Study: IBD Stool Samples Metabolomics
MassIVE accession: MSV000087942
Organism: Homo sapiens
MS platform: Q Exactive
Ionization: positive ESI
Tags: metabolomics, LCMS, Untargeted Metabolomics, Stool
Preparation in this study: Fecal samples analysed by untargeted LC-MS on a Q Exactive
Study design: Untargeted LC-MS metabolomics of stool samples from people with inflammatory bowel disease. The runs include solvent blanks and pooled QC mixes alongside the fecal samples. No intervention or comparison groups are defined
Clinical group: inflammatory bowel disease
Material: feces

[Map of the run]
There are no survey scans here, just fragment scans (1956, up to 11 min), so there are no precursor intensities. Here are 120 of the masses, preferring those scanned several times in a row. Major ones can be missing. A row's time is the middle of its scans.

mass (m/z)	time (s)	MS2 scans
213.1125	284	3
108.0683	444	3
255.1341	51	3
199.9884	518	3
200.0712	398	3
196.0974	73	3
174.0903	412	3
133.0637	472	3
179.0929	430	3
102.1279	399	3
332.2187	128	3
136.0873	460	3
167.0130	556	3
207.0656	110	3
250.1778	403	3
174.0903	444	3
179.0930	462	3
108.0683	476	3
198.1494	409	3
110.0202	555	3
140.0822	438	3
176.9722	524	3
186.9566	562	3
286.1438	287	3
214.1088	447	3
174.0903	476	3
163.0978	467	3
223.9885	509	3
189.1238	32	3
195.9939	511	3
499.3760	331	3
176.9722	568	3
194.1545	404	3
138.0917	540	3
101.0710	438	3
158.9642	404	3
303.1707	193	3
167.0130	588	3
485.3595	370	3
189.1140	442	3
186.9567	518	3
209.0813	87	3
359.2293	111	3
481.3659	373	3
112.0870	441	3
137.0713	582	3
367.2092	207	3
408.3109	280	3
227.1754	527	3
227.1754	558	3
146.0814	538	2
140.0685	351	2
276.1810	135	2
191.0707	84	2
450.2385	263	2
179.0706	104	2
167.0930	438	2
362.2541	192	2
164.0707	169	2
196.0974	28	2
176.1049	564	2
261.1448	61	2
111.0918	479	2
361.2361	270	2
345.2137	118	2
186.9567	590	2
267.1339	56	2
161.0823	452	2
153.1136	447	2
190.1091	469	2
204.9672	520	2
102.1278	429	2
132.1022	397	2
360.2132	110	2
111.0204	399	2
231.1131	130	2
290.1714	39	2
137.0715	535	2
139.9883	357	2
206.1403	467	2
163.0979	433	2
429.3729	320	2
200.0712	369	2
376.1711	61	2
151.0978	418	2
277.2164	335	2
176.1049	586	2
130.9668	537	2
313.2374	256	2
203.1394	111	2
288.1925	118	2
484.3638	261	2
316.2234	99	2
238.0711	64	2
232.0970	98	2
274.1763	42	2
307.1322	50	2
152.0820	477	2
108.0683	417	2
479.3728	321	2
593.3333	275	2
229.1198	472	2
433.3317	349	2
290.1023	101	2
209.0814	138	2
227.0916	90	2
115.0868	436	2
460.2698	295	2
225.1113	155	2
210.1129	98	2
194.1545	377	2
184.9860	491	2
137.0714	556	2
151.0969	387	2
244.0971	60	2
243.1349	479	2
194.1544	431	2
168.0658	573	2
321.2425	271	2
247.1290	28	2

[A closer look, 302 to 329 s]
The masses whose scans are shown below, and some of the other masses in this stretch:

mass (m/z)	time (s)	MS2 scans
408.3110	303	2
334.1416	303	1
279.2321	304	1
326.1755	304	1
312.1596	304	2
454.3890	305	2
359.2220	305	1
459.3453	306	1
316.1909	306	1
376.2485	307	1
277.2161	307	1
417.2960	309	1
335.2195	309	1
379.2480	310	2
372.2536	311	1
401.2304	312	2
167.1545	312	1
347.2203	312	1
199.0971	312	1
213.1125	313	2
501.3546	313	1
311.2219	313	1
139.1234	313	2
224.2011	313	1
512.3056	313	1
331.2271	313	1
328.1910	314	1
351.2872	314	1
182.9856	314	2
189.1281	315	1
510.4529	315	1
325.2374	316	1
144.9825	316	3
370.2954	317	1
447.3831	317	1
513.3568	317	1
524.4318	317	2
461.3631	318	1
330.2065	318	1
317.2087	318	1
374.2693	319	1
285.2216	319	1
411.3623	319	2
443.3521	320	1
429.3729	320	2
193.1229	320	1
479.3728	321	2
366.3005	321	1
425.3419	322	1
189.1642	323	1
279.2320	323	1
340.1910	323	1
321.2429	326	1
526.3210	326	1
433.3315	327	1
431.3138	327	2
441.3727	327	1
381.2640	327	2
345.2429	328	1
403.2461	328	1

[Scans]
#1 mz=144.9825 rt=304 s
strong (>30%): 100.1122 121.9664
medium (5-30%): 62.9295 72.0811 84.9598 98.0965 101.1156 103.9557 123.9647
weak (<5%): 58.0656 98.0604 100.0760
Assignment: Reads as inorganic or metal-containing ion. A better scan would help confirm this. Estimated probability 0.78.

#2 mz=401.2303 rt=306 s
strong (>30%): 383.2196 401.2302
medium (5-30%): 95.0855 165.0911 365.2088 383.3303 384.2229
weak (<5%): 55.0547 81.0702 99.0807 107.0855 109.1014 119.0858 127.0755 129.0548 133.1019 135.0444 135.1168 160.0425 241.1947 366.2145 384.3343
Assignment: C22H34NaO5+; most likely C22H34O5 as [M+Na]+. No structure assigned. Estimated probability 0.96.
Annotated peaks:
  55.0547 C4H7+
  81.0702 C6H9+
  95.0855 C7H11+
  99.0807 C6H11O+
  107.0855 C8H11+
  109.1014 C8H13+
  119.0858 C9H11+
  127.0755 C7H11O2+
  129.0548 C6H9O3+
  133.1019 C10H13+
  135.0444 C8H7O2+
  135.1168 C10H15+
  165.0911 C10H13O2+
  241.1947 C18H25+ (loss of C4H9NaO5)
  383.2196 C22H32NaO4+ (loss of H2O)
  401.2302 C22H34NaO5+ (precursor)

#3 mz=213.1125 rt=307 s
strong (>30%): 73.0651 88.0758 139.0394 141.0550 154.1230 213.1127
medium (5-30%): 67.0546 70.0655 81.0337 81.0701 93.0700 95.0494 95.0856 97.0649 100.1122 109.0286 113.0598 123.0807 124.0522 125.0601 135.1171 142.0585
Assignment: C11H17O4+; most likely C11H16O4 as [M+H]+. No structure assigned. Estimated probability 0.71.
Annotated peaks:
  67.0546 C5H7+ (loss of C6H10O4)
  73.0651 C4H9O+ (loss of C7H8O3)
  81.0337 C5H5O+ (loss of C6H12O3)
  81.0701 C6H9+ (loss of C5H8O4)
  93.0700 C7H9+ (loss of C4H8O4)
  95.0494 C6H7O+ (loss of C5H10O3)
  95.0856 C7H11+ (loss of C4H6O4)
  97.0649 C6H9O+ (loss of C5H8O3)
  109.0286 C6H5O2+ (loss of C5H12O2)
  113.0598 C6H9O2+ (loss of C5H8O2)
  123.0807 C8H11O+ (loss of C3H6O3)
  124.0522 C7H8O2+•
  125.0601 C7H9O2+ (loss of C4H8O2)
  135.1171 C10H15+ (loss of CH2O4)
  139.0394 C7H7O3+ (loss of C4H10O)
  141.0550 C7H9O3+ (loss of C4H8O)
  213.1127 C11H17O4+ (precursor)

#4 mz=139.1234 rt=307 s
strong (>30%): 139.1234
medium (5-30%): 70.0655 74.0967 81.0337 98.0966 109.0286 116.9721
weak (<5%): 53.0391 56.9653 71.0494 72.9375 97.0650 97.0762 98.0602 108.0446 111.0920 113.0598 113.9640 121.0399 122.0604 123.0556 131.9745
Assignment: Ion formula probably C8H15N2+. The call may need more than this one scan.

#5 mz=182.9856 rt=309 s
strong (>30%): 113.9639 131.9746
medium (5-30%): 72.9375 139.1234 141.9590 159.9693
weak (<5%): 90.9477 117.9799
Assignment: Reads as inorganic or metal-containing ion. Estimated probability 0.80.

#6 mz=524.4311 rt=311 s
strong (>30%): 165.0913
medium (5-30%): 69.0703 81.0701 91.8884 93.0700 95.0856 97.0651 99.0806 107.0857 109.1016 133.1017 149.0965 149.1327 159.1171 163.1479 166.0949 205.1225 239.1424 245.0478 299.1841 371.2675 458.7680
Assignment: C31H58NO5+; most likely C31H54O5 as [M+NH4]+. No structure assigned. Estimated probability 0.73.
Annotated peaks:
  69.0703 C5H9+
  81.0701 C6H9+
  93.0700 C7H9+
  95.0856 C7H11+
  97.0651 C6H9O+
  99.0806 C6H11O+
  107.0857 C8H11+
  109.1016 C8H13+
  133.1017 C10H13+
  149.0965 C10H13O+
  149.1327 C11H17+
  159.1171 C12H15+
  163.1479 C12H19+
  165.0913 C10H13O2+
  205.1225 C13H17O2+

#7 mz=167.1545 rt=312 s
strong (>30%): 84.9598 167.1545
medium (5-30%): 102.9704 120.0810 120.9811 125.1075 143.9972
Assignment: Ion formula probably C10H19N2+. The call may need more than this one scan. Much of the strong signal is not assigned to this ion.

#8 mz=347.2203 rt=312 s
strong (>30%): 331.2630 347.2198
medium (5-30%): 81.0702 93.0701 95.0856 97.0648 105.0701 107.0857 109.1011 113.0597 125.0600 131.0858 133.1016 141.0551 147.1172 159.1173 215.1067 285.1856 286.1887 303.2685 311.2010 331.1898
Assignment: Low-mass fragments fit 159.1173 C12H15+, 147.1172 C11H15+, 141.0551 C7H9O3+, 133.1016 C10H13+, 131.0858 C10H11+, 125.0600 C7H9O2+, 113.0597 C6H9O2+, 109.1011 C8H13+, 107.0857 C8H11+, 105.0701 C8H9+, 97.0648 C6H9O+, 95.0856 C7H11+, 93.0701 C7H9+, 81.0702 C6H9+.

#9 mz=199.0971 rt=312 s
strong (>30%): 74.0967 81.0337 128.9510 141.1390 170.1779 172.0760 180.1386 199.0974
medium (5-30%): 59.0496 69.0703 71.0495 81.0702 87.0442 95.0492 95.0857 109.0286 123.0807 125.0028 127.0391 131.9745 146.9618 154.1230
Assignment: Ion formula probably C10H15O4+. A better scan would help confirm this. Much of the strong signal is not assigned to this ion.

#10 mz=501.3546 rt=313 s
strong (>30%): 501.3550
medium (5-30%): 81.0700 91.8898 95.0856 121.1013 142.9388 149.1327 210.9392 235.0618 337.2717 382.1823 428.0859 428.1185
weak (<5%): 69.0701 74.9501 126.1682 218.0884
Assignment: Composition C29H50NaO5+; not identified further. Another ion of the same compound would help confirm this.

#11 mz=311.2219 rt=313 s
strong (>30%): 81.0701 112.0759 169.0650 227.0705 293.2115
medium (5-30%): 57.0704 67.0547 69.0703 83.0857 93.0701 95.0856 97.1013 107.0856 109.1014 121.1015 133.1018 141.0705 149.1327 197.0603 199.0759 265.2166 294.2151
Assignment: Ion formula probably C18H31O4+. Estimated probability 0.77.
Annotated peaks:
  57.0704 C4H9+
  67.0547 C5H7+
  69.0703 C5H9+
  81.0701 C6H9+
  83.0857 C6H11+
  93.0701 C7H9+
  95.0856 C7H11+
  97.1013 C7H13+
  107.0856 C8H11+
  109.1014 C8H13+
  121.1015 C9H13+ (loss of C9H18O4)
  133.1018 C10H13+ (loss of C8H18O4)
  141.0705 C11H9+
  149.1327 C11H17+ (loss of C7H14O4)
  265.2166 C17H29O2+ (loss of CH2O2)
  293.2115 C18H29O3+ (loss of H2O)

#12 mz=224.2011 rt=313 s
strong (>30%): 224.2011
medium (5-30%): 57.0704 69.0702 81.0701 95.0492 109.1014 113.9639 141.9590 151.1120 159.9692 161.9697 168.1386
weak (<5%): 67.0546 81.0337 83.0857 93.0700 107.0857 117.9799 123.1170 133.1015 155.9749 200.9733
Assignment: Likely the lipid FA 10:2 amide of isobutylamine (C14H25NO, [M+H]+). Estimated probability 0.77.
Annotated peaks:
  57.0704 C4H9+ (loss of C10H17NO)
  67.0546 C5H7+ (loss of C9H19NO)
  69.0702 C5H9+ (loss of C9H17NO)
  81.0337 C5H5O+ (loss of C9H21N)
  81.0701 C6H9+ (loss of C8H17NO)
  83.0857 C6H11+ (loss of C8H15NO)
  93.0700 C7H9+ (loss of C7H17NO)
  95.0492 C6H7O+ (loss of C8H19N)
  107.0857 C8H11+ (loss of C6H15NO)
  109.1014 C8H13+ (loss of C6H13NO)
  123.1170 C9H15+ (loss of C5H11NO)
  151.1120 C10H15O+ (loss of C4H11N)
  168.1386 C10H18NO+ (loss of C4H8)
  224.2011 C14H26NO+ (precursor)

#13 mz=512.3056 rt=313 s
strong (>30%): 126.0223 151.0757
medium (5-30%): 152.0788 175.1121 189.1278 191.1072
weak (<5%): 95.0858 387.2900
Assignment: C27H46NO6S+; most likely C27H45NO6S as [M+H]+. No structure assigned. Estimated probability 0.83.
Chance of each structure for C27H45NO6S [M+H]+:
  Cc1c(O)cc2c(c1C)OC(C)(CCCC(C)CCCC(C)CCC(=O)NCCS(=O)(=O)O)CC2 (in silico), p=0.17
  none of these, p=0.83
Annotated peaks:
  95.0858 C7H11+
  126.0223 C2H8NO3S+
  151.0757 C9H11O2+
  175.1121 C12H15O+
  189.1278 C13H17O+
  191.1072 C12H15O2+
  387.2900 C25H39O3+ (loss of C2H7NO3S)

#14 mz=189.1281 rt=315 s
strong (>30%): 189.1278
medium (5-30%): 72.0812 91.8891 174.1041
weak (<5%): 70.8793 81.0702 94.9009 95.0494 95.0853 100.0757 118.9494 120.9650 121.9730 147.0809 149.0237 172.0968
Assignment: Ion formula probably C13H17O+. May be an in-source fragment.

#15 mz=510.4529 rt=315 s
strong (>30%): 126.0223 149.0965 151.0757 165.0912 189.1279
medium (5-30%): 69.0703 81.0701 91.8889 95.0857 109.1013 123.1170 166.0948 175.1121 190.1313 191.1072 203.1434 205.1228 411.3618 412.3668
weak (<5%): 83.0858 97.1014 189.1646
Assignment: Ranked ion formulas (unconfirmed): C31H60NO4+ 0.55. If C31H60NO4+: assigned product ions: 411.3618 C29H47O+, 205.1228 C13H17O2+, 203.1434 C14H19O+, 191.1072 C12H15O2+, 189.1646 C14H21+, 189.1279 C13H17O+, 175.1121 C12H15O+, 165.0912 C10H13O2+, 151.0757 C9H11O2+, 149.0965 C10H13O+, 123.1170 C9H15+, 109.1013 C8H13+, 97.1014 C7H13+, 95.0857 C7H11+, 83.0858 C6H11+, 81.0701 C6H9+, 69.0703 C5H9+.

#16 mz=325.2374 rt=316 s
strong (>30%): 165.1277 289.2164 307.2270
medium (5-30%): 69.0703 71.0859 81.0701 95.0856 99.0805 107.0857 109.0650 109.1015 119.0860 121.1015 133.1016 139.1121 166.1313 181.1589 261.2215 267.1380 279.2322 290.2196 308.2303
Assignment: C19H33O4+; most likely C19H32O4 as [M+H]+. No structure assigned. Estimated probability 0.93.
Annotated peaks:
  69.0703 C5H9+
  71.0859 C5H11+
  81.0701 C6H9+
  95.0856 C7H11+
  99.0805 C6H11O+
  107.0857 C8H11+
  109.0650 C7H9O+
  109.1015 C8H13+
  119.0860 C9H11+
  121.1015 C9H13+
  133.1016 C10H13+ (loss of C9H20O4)
  139.1121 C9H15O+ (loss of C10H18O3)
  165.1277 C11H17O+ (loss of C8H16O3)
  181.1589 C12H21O+ (loss of C7H12O3)
  261.2215 C18H29O+ (loss of CH2O2 + H2O)
  279.2322 C18H31O2+ (loss of CH2O2)
  289.2164 C19H29O2+ (loss of 2 H2O)
  307.2270 C19H31O3+ (loss of H2O)

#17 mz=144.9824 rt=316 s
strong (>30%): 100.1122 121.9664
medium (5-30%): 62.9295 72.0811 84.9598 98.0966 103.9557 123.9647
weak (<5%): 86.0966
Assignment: Reads as inorganic or metal-containing ion. A better scan would help confirm this. Estimated probability 0.78.

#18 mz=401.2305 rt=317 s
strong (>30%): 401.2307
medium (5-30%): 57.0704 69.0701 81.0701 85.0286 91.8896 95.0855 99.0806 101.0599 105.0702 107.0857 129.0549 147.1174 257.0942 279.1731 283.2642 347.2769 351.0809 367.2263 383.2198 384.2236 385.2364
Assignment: Ion formula probably C22H34NaO5+. Estimated probability 0.69.
Annotated peaks:
  57.0704 C4H9+
  69.0701 C5H9+
  81.0701 C6H9+
  85.0286 C4H5O2+
  95.0855 C7H11+
  99.0806 C6H11O+
  101.0599 C5H9O2+
  105.0702 C8H9+
  107.0857 C8H11+
  129.0549 C6H9O3+
  147.1174 C11H15+
  279.1731 C18H24NaO+ (loss of C4H10O4)
  383.2198 C22H32NaO4+ (loss of H2O)
  401.2307 C22H34NaO5+ (precursor)

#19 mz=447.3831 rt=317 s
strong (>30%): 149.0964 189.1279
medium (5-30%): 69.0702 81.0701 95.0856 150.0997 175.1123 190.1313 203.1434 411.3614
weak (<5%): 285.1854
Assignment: C29H51O3+; most likely C29H50O3 as [M+H]+. No structure assigned. Estimated probability 0.83. Class: Prenol lipids.
Annotated peaks:
  69.0702 C5H9+
  81.0701 C6H9+
  95.0856 C7H11+
  149.0964 C10H13O+
  175.1123 C12H15O+
  189.1279 C13H17O+
  203.1434 C14H19O+

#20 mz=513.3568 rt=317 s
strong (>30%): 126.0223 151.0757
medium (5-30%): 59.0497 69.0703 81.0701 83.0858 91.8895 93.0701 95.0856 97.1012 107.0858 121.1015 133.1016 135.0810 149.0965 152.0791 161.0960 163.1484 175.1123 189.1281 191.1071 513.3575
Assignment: Low-mass fragments fit 163.1484 C12H19+, 161.0960 C11H13O+, 151.0757 C9H11O2+, 149.0965 C10H13O+, 135.0810 C9H11O+, 133.1016 C10H13+, 121.1015 C9H13+, 107.0858 C8H11+, 97.1012 C7H13+, 95.0856 C7H11+, 93.0701 C7H9+, 83.0858 C6H11+, 81.0701 C6H9+, 69.0703 C5H9+, 59.0497 C3H7O+.

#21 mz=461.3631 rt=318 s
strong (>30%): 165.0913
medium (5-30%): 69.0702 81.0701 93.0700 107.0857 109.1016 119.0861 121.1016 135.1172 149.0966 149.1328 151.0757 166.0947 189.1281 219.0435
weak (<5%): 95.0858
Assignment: [M+H]+ of C29H48O4; a weak lead is 13'-carboxy-alpha-tocopherol, Cc1c(C)c2c(c(C)c1O)CCC(C)(CCCC(C)CCCC(C)CCCC(C)C(=O)O)O2 or something close to it. Estimated probability 0.53. Class: Prenol lipids.
Annotated peaks:
  69.0702 C5H9+
  81.0701 C6H9+
  93.0700 C7H9+
  95.0858 C7H11+
  107.0857 C8H11+
  109.1016 C8H13+
  119.0861 C9H11+
  121.1016 C9H13+
  135.1172 C10H15+
  149.0966 C10H13O+
  149.1328 C11H17+
  151.0757 C9H11O2+
  165.0913 C10H13O2+
  189.1281 C13H17O+

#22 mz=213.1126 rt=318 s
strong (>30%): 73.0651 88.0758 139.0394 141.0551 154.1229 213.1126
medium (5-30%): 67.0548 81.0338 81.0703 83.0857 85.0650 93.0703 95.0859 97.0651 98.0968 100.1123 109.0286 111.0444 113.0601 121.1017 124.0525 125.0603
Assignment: C11H17O4+; most likely C11H16O4 as [M+H]+. No structure assigned. Estimated probability 0.70.
Annotated peaks:
  67.0548 C5H7+ (loss of C6H10O4)
  73.0651 C4H9O+ (loss of C7H8O3)
  81.0338 C5H5O+ (loss of C6H12O3)
  81.0703 C6H9+ (loss of C5H8O4)
  83.0857 C6H11+ (loss of C5H6O4)
  85.0650 C5H9O+ (loss of C6H8O3)
  93.0703 C7H9+ (loss of C4H8O4)
  95.0859 C7H11+ (loss of C4H6O4)
  97.0651 C6H9O+ (loss of C5H8O3)
  109.0286 C6H5O2+ (loss of C5H12O2)
  111.0444 C6H7O2+ (loss of C5H10O2)
  113.0601 C6H9O2+ (loss of C5H8O2)
  121.1017 C9H13+ (loss of C2H4O4)
  124.0525 C7H8O2+•
  125.0603 C7H9O2+ (loss of C4H8O2)
  139.0394 C7H7O3+ (loss of C4H10O)
  141.0551 C7H9O3+ (loss of C4H8O)
  213.1126 C11H17O4+ (precursor)

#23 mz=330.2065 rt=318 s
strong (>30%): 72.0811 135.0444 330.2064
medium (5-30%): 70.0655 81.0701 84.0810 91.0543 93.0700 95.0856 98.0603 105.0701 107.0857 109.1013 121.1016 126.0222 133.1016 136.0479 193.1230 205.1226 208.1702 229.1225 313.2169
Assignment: Tentatively Piperamide-C9:1, O=C(CCCCCCC=Cc1ccc2c(c1)OCO2)N1CCCC1 (C20H27NO3, [M+H]+). Estimated probability 0.61. Class: Benzodioxoles.
Chance of each structure for C20H27NO3 [M+H]+:
  Piperamide-C9:1, O=C(CCCCCCC=Cc1ccc2c(c1)OCO2)N1CCCC1, p=0.61
  none of these, p=0.39
Annotated peaks:
  70.0655 C4H8N+
  72.0811 C4H10N+
  81.0701 C6H9+
  84.0810 C5H10N+
  91.0543 C7H7+
  93.0700 C7H9+
  95.0856 C7H11+
  98.0603 C5H8NO+
  105.0701 C8H9+
  107.0857 C8H11+
  109.1013 C8H13+
  121.1016 C9H13+
  133.1016 C10H13+ (loss of C10H15NO3)
  135.0444 C8H7O2+ (loss of C12H21NO)
  193.1230 C12H17O2+ (loss of C8H11NO)
  205.1226 C13H17O2+ (loss of C7H11NO)
  208.1702 C13H22NO+ (loss of C7H6O2)
  229.1225 C15H17O2+ (loss of C5H11NO)
  330.2064 C20H28NO3+ (precursor)

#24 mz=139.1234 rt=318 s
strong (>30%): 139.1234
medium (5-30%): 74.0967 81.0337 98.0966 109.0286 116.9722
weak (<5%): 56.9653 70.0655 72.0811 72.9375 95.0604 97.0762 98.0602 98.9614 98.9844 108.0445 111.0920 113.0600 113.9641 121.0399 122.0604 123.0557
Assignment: Ion formula probably C8H15N2+. The call may need more than this one scan.

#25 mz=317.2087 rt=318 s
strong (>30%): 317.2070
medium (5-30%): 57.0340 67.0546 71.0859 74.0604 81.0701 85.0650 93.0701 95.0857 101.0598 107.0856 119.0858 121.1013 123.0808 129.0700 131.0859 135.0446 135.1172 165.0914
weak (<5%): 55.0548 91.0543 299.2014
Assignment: Low-mass fragments fit 165.0914 C10H13O2+, 135.1172 C10H15+, 123.0808 C8H11O+, 121.1013 C9H13+, 119.0858 C9H11+, 107.0856 C8H11+, 101.0598 C5H9O2+, 95.0857 C7H11+, 93.0701 C7H9+, 91.0543 C7H7+, 85.0650 C5H9O+, 81.0701 C6H9+, 74.0604 C3H8NO+, 71.0859 C5H11+, 67.0546 C5H7+, 57.0340 C3H5O+, 55.0548 C4H7+.

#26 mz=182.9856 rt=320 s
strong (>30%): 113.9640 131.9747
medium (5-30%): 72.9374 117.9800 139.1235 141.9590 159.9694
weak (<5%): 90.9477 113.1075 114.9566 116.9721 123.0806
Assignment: Reads as inorganic or metal-containing ion. Estimated probability 0.80.

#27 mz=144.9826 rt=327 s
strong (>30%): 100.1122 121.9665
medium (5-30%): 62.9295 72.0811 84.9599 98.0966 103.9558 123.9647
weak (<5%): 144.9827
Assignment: Reads as inorganic or metal-containing ion. A better scan would help confirm this. Estimated probability 0.78.

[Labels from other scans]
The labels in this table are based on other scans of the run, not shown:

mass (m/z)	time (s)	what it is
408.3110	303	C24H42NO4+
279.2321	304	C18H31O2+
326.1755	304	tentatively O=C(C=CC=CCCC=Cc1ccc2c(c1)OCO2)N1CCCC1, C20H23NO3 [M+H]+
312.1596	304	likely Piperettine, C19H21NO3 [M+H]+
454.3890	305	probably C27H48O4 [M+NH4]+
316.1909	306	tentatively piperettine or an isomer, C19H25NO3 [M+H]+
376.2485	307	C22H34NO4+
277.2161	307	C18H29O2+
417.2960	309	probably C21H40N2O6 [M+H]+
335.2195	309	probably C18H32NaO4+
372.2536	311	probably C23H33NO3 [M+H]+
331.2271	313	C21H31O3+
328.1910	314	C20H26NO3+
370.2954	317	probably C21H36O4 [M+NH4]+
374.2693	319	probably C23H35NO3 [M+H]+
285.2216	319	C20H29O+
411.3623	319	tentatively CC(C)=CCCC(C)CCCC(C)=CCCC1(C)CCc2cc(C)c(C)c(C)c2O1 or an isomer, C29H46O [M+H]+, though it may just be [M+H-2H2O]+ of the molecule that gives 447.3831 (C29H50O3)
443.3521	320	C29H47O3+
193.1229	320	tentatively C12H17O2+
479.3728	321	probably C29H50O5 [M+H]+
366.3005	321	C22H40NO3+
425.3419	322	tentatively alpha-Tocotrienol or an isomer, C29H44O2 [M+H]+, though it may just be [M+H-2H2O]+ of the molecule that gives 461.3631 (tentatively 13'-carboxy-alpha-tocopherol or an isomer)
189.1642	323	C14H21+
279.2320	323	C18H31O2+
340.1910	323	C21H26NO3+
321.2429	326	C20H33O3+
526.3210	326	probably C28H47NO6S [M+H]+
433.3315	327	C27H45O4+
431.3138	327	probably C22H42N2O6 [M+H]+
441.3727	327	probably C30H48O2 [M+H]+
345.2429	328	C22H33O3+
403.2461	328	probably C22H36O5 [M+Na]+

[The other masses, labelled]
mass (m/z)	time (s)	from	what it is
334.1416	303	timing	probably [M+Na]+ of the molecule that gives 312.1596 (likely Piperettine)
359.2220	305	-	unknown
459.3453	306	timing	probably [M+Na]+ of the molecule that gives 454.3890 (C27H48O4)
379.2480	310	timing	probably [M+H]+ of the molecule that gives 401.2304 (C22H34O5)
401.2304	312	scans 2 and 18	probably C22H34O5 [M+Na]+
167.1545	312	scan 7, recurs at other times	tentatively C10H19N2+ (the spectrum may be mixed) (perhaps background, or a peak's tail)
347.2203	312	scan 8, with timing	probably [M+Na]+ of the molecule that gives 325.2374 (C19H32O4)
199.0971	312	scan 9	tentatively C10H15O4+ (the spectrum may be mixed)
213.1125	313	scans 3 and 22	probably C11H16O4 [M+H]+
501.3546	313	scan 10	probably C29H50NaO5+
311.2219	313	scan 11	tentatively C18H31O4+
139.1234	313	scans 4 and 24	tentatively C8H15N2+
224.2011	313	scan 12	likely FA 10:2 amide of isobutylamine, C14H25NO [M+H]+
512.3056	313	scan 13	probably C27H45NO6S [M+H]+
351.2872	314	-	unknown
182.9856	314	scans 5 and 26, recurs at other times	probably an inorganic or metal-containing ion (perhaps background, or a peak's tail)
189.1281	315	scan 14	tentatively C13H17O+
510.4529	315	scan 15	unknown
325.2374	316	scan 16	probably C19H32O4 [M+H]+
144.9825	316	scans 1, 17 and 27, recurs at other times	probably an inorganic or metal-containing ion (perhaps background, or a peak's tail)
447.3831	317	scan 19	probably C29H50O3 [M+H]+
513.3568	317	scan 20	unknown
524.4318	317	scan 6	probably C31H54O5 [M+NH4]+
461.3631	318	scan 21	tentatively 13'-carboxy-alpha-tocopherol or an isomer, C29H48O4 [M+H]+
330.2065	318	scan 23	tentatively Piperamide-C9:1, C20H27NO3 [M+H]+
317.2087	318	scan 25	unknown
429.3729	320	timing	probably [M+H-H2O]+ of the molecule that gives 447.3831 (C29H50O3)
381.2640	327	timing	probably [M+H]+ of the molecule that gives 403.2461 (C22H36O5)

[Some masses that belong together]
- At 304 s, 2 masses probably come from one molecule, likely Piperettine (C19H21NO3): 312.1596 [M+H]+ and 334.1416 [M+Na]+.
- At 305 s, 2 masses probably come from one molecule, C27H48O4: 454.3890 [M+NH4]+ and 459.3453 [M+Na]+.
- At 312 s, 2 masses probably come from one molecule, C22H34O5: 401.2304 [M+Na]+ and 379.2480 [M+H]+.
- At 316 s, 2 masses probably come from one molecule, C19H32O4: 325.2374 [M+H]+ and 347.2203 [M+Na]+.
- At 317 s, 2 masses probably come from one molecule, C29H50O3: 447.3831 [M+H]+ and 429.3729 [M+H-H2O]+.
- At 328 s, 2 masses probably come from one molecule, C22H36O5: 403.2461 [M+Na]+ and 381.2640 [M+H]+.